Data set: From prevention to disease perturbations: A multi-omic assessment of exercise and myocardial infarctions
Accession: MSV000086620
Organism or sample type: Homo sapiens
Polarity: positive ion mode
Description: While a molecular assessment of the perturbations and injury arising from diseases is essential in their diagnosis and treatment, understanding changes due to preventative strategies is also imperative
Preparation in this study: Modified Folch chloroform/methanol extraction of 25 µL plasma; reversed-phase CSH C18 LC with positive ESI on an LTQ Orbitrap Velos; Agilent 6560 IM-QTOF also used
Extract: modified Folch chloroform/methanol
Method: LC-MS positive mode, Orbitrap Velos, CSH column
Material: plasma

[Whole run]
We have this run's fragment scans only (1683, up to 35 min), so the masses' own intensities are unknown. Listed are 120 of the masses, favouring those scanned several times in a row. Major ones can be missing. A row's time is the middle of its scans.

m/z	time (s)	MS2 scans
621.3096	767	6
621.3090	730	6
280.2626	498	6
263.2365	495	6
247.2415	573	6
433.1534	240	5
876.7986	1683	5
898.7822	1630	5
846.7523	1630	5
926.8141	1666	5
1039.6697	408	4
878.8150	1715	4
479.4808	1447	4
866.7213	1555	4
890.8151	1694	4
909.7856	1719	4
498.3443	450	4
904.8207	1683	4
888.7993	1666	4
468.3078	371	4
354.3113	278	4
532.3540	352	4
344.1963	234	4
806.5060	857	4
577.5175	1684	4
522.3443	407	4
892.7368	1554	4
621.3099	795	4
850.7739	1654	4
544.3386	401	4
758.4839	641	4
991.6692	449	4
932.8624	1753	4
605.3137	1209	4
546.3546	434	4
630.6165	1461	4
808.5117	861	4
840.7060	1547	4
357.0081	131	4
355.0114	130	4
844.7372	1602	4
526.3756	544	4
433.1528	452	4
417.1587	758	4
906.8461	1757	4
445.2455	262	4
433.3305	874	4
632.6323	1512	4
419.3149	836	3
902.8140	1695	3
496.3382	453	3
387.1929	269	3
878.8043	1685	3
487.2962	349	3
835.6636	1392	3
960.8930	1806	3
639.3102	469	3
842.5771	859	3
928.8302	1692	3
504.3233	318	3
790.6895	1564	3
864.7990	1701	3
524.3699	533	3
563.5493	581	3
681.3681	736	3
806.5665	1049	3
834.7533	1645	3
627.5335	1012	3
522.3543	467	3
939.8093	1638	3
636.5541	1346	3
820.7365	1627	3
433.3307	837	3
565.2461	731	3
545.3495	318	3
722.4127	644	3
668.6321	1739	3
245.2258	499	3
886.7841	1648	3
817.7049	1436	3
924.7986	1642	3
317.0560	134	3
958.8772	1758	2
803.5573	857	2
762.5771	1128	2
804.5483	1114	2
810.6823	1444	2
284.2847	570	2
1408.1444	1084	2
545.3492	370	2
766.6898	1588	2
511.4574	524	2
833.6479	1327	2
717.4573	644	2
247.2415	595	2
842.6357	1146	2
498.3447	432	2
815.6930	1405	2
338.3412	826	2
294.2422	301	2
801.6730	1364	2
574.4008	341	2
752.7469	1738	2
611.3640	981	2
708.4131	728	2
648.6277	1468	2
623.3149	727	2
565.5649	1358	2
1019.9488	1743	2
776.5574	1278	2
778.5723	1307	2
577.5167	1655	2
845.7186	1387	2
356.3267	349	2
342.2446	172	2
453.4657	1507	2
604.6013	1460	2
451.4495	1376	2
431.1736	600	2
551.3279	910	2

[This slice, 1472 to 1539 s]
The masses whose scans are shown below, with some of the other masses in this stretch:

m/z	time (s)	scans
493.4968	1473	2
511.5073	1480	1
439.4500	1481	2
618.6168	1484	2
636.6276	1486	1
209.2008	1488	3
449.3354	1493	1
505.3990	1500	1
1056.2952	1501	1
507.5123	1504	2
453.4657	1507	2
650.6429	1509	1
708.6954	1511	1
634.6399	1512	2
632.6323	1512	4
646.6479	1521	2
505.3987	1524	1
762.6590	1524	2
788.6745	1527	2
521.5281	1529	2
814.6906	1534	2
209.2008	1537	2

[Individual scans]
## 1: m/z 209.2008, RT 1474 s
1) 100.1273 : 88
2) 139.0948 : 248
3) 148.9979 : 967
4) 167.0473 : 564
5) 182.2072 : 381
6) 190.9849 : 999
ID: The ion is C13H25N2+. This scan alone may not settle the call. Much of the strong signal is not assigned to this ion.

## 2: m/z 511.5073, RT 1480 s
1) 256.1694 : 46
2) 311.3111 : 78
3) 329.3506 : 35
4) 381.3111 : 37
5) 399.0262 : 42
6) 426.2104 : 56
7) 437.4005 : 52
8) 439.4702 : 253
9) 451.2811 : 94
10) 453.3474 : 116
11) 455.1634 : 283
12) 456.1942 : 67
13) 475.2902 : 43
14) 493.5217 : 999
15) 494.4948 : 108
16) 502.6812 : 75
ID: Ion formula probably C33H67O3+. This scan alone may not settle the call.

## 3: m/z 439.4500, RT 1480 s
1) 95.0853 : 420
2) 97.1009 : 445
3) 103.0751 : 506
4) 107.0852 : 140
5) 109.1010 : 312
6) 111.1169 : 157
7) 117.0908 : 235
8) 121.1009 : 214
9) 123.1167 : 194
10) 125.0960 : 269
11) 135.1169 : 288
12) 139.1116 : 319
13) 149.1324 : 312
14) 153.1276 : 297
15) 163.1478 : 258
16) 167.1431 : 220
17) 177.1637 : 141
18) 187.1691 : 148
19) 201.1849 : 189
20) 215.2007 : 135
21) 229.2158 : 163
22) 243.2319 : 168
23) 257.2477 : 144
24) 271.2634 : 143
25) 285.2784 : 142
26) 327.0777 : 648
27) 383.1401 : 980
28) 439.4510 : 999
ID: C29H59O2+; most likely C29H58O2 as [M+H]+. No structure assigned. Estimated probability 0.94.
Peaks: 95.0853 C7H11+; 97.1009 C7H13+; 103.0751 C5H11O2+; 107.0852 C8H11+; 109.1010 C8H13+; 111.1169 C8H15+; 117.0908 C6H13O2+; 121.1009 C9H13+; 123.1167 C9H15+; 125.0960 C8H13O+; 135.1169 C10H15+; 139.1116 C9H15O+; 149.1324 C11H17+; 153.1276 C10H17O+; 163.1478 C12H19+; 167.1431 C11H19O+; 177.1637 C13H21+; 187.1691 C11H23O2+; 201.1849 C12H25O2+; 215.2007 C13H27O2+; 229.2158 C14H29O2+; 243.2319 C15H31O2+ (loss of C14H28); 257.2477 C16H33O2+ (loss of C13H26); 271.2634 C17H35O2+ (loss of C12H24); 285.2784 C18H37O2+ (loss of C11H22); 439.4510 C29H59O2+ (precursor)
Chance of each structure for C29H58O2 [M+H]+: Methyl octacosanoate, CCCCCCCCCCCCCCCCCCCCCCCCCCCC(=O)OC 0.24; ethyl heptacosanoate, CCCCCCCCCCCCCCCCCCCCCCCCCCC(=O)OCC 0.04; pentyl tetracosanoate, CCCCCCCCCCCCCCCCCCCCCCCC(=O)OCCCCC 0.04; other 0.68

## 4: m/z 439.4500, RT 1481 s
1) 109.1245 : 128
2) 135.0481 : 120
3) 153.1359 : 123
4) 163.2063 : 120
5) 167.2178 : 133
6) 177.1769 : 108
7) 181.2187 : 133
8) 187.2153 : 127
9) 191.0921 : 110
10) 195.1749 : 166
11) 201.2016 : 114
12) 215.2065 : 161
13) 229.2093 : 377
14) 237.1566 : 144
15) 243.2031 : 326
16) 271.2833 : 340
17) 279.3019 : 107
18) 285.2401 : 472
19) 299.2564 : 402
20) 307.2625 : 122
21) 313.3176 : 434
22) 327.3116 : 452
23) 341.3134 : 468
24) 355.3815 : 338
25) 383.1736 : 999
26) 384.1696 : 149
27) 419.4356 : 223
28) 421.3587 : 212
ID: The ion is C29H59O2+. This scan alone may not settle the call. Much of the strong signal is not assigned to this ion.

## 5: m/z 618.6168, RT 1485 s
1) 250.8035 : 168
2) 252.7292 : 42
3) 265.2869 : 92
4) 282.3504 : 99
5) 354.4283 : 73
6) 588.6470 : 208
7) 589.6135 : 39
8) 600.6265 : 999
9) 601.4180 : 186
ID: Ion formula probably C41H80NO2+. This scan alone may not settle the call. Much of the strong signal is not assigned to this ion.

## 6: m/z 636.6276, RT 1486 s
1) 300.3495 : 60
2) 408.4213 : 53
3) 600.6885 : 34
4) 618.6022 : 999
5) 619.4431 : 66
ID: Ion formula probably C41H82NO3+. Much of the strong signal is not assigned to this ion.

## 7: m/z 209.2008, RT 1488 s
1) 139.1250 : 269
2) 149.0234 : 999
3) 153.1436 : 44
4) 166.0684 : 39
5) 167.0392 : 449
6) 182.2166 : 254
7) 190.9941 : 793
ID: The ion is C13H25N2+. This scan alone may not settle the call. Much of the strong signal is not assigned to this ion.

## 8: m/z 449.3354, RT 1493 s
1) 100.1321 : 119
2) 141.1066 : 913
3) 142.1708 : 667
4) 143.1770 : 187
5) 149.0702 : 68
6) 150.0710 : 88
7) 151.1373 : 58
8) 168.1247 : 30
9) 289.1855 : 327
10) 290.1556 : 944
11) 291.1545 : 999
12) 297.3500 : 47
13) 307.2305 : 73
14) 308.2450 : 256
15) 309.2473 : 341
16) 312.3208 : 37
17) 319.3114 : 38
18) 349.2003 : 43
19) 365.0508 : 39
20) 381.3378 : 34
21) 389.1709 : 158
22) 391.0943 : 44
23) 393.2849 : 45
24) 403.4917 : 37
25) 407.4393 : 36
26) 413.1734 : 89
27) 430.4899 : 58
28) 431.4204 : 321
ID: Ion formula probably C26H45N2O4+. This scan alone may not settle the call. Much of the strong signal is not assigned to this ion.

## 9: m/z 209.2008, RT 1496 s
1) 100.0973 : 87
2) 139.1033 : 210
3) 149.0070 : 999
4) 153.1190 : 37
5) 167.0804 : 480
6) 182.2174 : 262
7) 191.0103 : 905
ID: The ion is C13H25N2+. This scan alone may not settle the call. Much of the strong signal is not assigned to this ion.

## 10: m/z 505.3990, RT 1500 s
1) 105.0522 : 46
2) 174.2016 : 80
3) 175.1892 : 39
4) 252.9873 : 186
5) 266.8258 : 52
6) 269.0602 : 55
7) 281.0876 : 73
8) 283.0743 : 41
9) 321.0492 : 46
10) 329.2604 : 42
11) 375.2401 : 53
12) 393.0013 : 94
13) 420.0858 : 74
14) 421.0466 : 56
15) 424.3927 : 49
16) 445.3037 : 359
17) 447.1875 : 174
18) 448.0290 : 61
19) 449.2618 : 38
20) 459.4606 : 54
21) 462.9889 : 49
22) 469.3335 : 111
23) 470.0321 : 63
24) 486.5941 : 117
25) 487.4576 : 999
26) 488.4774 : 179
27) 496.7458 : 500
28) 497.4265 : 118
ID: Ion formula probably C30H53N2O4+. This scan alone may not settle the call.

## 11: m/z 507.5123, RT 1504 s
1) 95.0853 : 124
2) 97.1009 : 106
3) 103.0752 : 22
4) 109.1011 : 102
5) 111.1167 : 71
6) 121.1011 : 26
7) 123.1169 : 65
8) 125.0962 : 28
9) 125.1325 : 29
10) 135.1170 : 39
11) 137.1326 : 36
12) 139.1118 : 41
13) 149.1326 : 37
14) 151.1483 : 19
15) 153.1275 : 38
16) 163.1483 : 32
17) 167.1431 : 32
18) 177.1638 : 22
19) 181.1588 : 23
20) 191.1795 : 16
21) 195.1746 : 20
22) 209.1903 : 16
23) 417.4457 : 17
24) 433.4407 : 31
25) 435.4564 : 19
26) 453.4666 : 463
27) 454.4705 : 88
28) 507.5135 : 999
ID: Ion formula probably C34H67O2+. Estimated probability 0.52.
Peaks: 95.0853 C7H11+; 97.1009 C7H13+; 103.0752 C5H11O2+; 109.1011 C8H13+; 111.1167 C8H15+; 121.1011 C9H13+; 123.1169 C9H15+; 125.0962 C8H13O+; 125.1325 C9H17+; 135.1170 C10H15+; 137.1326 C10H17+; 139.1118 C9H15O+; 149.1326 C11H17+; 151.1483 C11H19+; 153.1275 C10H17O+; 163.1483 C12H19+; 167.1431 C11H19O+; 177.1638 C13H21+; 181.1588 C12H21O+; 195.1746 C13H23O+; 433.4407 C30H57O+ (loss of C4H10O); 435.4564 C30H59O+ (loss of C4H8O); 453.4666 C30H61O2+ (loss of C4H6); 507.5135 C34H67O2+ (precursor)

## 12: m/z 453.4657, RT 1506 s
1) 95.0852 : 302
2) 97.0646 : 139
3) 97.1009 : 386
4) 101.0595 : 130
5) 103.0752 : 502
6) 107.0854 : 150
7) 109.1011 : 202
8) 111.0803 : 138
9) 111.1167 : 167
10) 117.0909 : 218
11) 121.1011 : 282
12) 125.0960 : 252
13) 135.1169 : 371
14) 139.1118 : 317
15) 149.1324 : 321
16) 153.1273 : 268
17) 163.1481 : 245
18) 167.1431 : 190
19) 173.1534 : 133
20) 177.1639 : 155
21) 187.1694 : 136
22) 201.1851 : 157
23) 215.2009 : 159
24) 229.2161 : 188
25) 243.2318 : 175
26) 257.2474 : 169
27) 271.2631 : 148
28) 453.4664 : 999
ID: Ion formula probably C30H61O2+. Estimated probability 0.81. Likely class: Fatty Acyls.
Peaks: 95.0852 C7H11+; 97.0646 C6H9O+; 97.1009 C7H13+; 101.0595 C5H9O2+; 103.0752 C5H11O2+; 107.0854 C8H11+; 109.1011 C8H13+; 111.0803 C7H11O+; 111.1167 C8H15+; 117.0909 C6H13O2+; 121.1011 C9H13+; 125.0960 C8H13O+; 135.1169 C10H15+; 139.1118 C9H15O+; 149.1324 C11H17+; 153.1273 C10H17O+; 163.1481 C12H19+; 167.1431 C11H19O+; 173.1534 C10H21O2+; 177.1639 C13H21+; 187.1694 C11H23O2+; 201.1851 C12H25O2+; 215.2009 C13H27O2+; 229.2161 C14H29O2+; 243.2318 C15H31O2+; 257.2474 C16H33O2+ (loss of C14H28); 271.2631 C17H35O2+ (loss of C13H26); 453.4664 C30H61O2+ (precursor)

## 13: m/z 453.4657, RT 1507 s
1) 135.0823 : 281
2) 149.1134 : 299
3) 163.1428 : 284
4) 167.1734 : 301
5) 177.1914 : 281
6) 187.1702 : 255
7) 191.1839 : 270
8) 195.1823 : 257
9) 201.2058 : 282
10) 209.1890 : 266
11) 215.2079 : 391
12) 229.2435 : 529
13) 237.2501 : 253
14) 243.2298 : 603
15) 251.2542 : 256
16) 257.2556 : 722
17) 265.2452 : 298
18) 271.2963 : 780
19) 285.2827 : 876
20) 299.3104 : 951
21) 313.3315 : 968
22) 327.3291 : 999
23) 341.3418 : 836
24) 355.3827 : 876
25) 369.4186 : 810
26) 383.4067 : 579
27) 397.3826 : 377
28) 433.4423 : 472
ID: Ion formula probably C30H61O2+. Much of the strong signal is not assigned to this ion.

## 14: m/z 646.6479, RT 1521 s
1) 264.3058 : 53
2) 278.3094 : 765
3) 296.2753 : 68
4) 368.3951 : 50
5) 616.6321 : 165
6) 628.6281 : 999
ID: The ion is C43H84NO2+. This scan alone may not settle the call.

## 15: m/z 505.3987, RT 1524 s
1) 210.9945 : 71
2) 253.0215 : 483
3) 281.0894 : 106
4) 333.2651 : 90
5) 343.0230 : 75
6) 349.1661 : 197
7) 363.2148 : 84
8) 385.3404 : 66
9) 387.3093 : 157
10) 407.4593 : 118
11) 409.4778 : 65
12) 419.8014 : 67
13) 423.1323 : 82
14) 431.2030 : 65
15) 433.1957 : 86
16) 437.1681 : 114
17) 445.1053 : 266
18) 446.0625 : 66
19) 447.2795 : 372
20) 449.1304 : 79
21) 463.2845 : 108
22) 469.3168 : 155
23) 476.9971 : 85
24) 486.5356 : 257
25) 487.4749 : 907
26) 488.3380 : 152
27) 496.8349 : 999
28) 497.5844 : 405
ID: Ion formula probably C30H53N2O4+. This scan alone may not settle the call.

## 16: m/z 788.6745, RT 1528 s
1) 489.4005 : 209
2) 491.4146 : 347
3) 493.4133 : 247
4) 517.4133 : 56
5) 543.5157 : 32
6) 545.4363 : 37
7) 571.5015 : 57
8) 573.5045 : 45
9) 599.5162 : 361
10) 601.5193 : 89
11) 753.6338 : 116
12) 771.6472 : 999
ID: The ion is C49H90NO6+. Estimated probability 0.91.
Peaks: 493.4133 C30H55NO4+•; 771.6472 C49H87O6+ (loss of NH3)

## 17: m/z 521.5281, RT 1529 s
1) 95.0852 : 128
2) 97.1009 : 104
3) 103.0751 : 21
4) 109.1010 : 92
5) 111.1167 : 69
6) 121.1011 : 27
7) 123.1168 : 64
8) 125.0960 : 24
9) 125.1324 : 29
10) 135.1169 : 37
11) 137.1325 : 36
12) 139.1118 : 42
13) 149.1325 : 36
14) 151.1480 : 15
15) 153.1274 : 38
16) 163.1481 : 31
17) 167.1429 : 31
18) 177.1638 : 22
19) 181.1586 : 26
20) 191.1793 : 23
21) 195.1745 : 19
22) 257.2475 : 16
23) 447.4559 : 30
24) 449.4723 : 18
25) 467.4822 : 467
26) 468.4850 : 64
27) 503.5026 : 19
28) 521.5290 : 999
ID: Tentative formulas, best first: C35H69O2+, score 0.84. Assuming C35H69O2+: fragment formulas: 467.4822 C31H63O2+, 447.4559 C31H59O+, 195.1745 C13H23O+, 191.1793 C14H23+, 181.1586 C12H21O+, 177.1638 C13H21+, 167.1429 C11H19O+, 163.1481 C12H19+, 153.1274 C10H17O+, 149.1325 C11H17+, 139.1118 C9H15O+, 137.1325 C10H17+, 135.1169 C10H15+, 125.1324 C9H17+, 125.0960 C8H13O+, 123.1168 C9H15+, 121.1011 C9H13+, 111.1167 C8H15+, 109.1010 C8H13+, 103.0751 C5H11O2+, 97.1009 C7H13+, 95.0852 C7H11+.

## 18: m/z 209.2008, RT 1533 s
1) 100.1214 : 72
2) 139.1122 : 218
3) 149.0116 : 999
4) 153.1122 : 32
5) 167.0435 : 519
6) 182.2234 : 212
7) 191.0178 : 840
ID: The ion is C13H25N2+. This scan alone may not settle the call. Much of the strong signal is not assigned to this ion.

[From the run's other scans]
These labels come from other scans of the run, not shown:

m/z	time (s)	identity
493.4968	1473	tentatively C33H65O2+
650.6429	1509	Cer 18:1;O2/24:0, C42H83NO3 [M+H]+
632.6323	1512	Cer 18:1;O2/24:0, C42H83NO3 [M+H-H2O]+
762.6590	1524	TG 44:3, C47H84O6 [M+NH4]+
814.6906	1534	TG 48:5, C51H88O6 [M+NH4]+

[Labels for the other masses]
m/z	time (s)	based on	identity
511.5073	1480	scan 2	tentatively C33H67O3+
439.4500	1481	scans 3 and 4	probably C29H58O2 [M+H]+
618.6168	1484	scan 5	tentatively C41H80NO2+ (the spectrum may be mixed)
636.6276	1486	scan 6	tentatively C41H82NO3+ (the spectrum may be mixed)
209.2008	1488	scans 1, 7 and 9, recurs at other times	probably C13H25N2+ (the spectrum may be mixed) (perhaps background, or a peak's tail)
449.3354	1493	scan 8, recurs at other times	tentatively C26H45N2O4+ (the spectrum may be mixed) (perhaps background, or a peak's tail)
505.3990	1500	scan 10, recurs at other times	tentatively C30H53N2O4+ (perhaps background, or a peak's tail)
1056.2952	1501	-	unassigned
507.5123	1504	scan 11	tentatively C34H67O2+
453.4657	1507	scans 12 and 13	tentatively C30H61O2+
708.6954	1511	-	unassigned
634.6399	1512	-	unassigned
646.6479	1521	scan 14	probably C43H84NO2+
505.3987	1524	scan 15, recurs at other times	tentatively C30H53N2O4+ (perhaps background, or a peak's tail)
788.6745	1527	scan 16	C49H90NO6+
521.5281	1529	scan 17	unassigned
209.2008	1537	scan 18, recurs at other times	probably C13H25N2+ (the spectrum may be mixed) (perhaps background, or a peak's tail)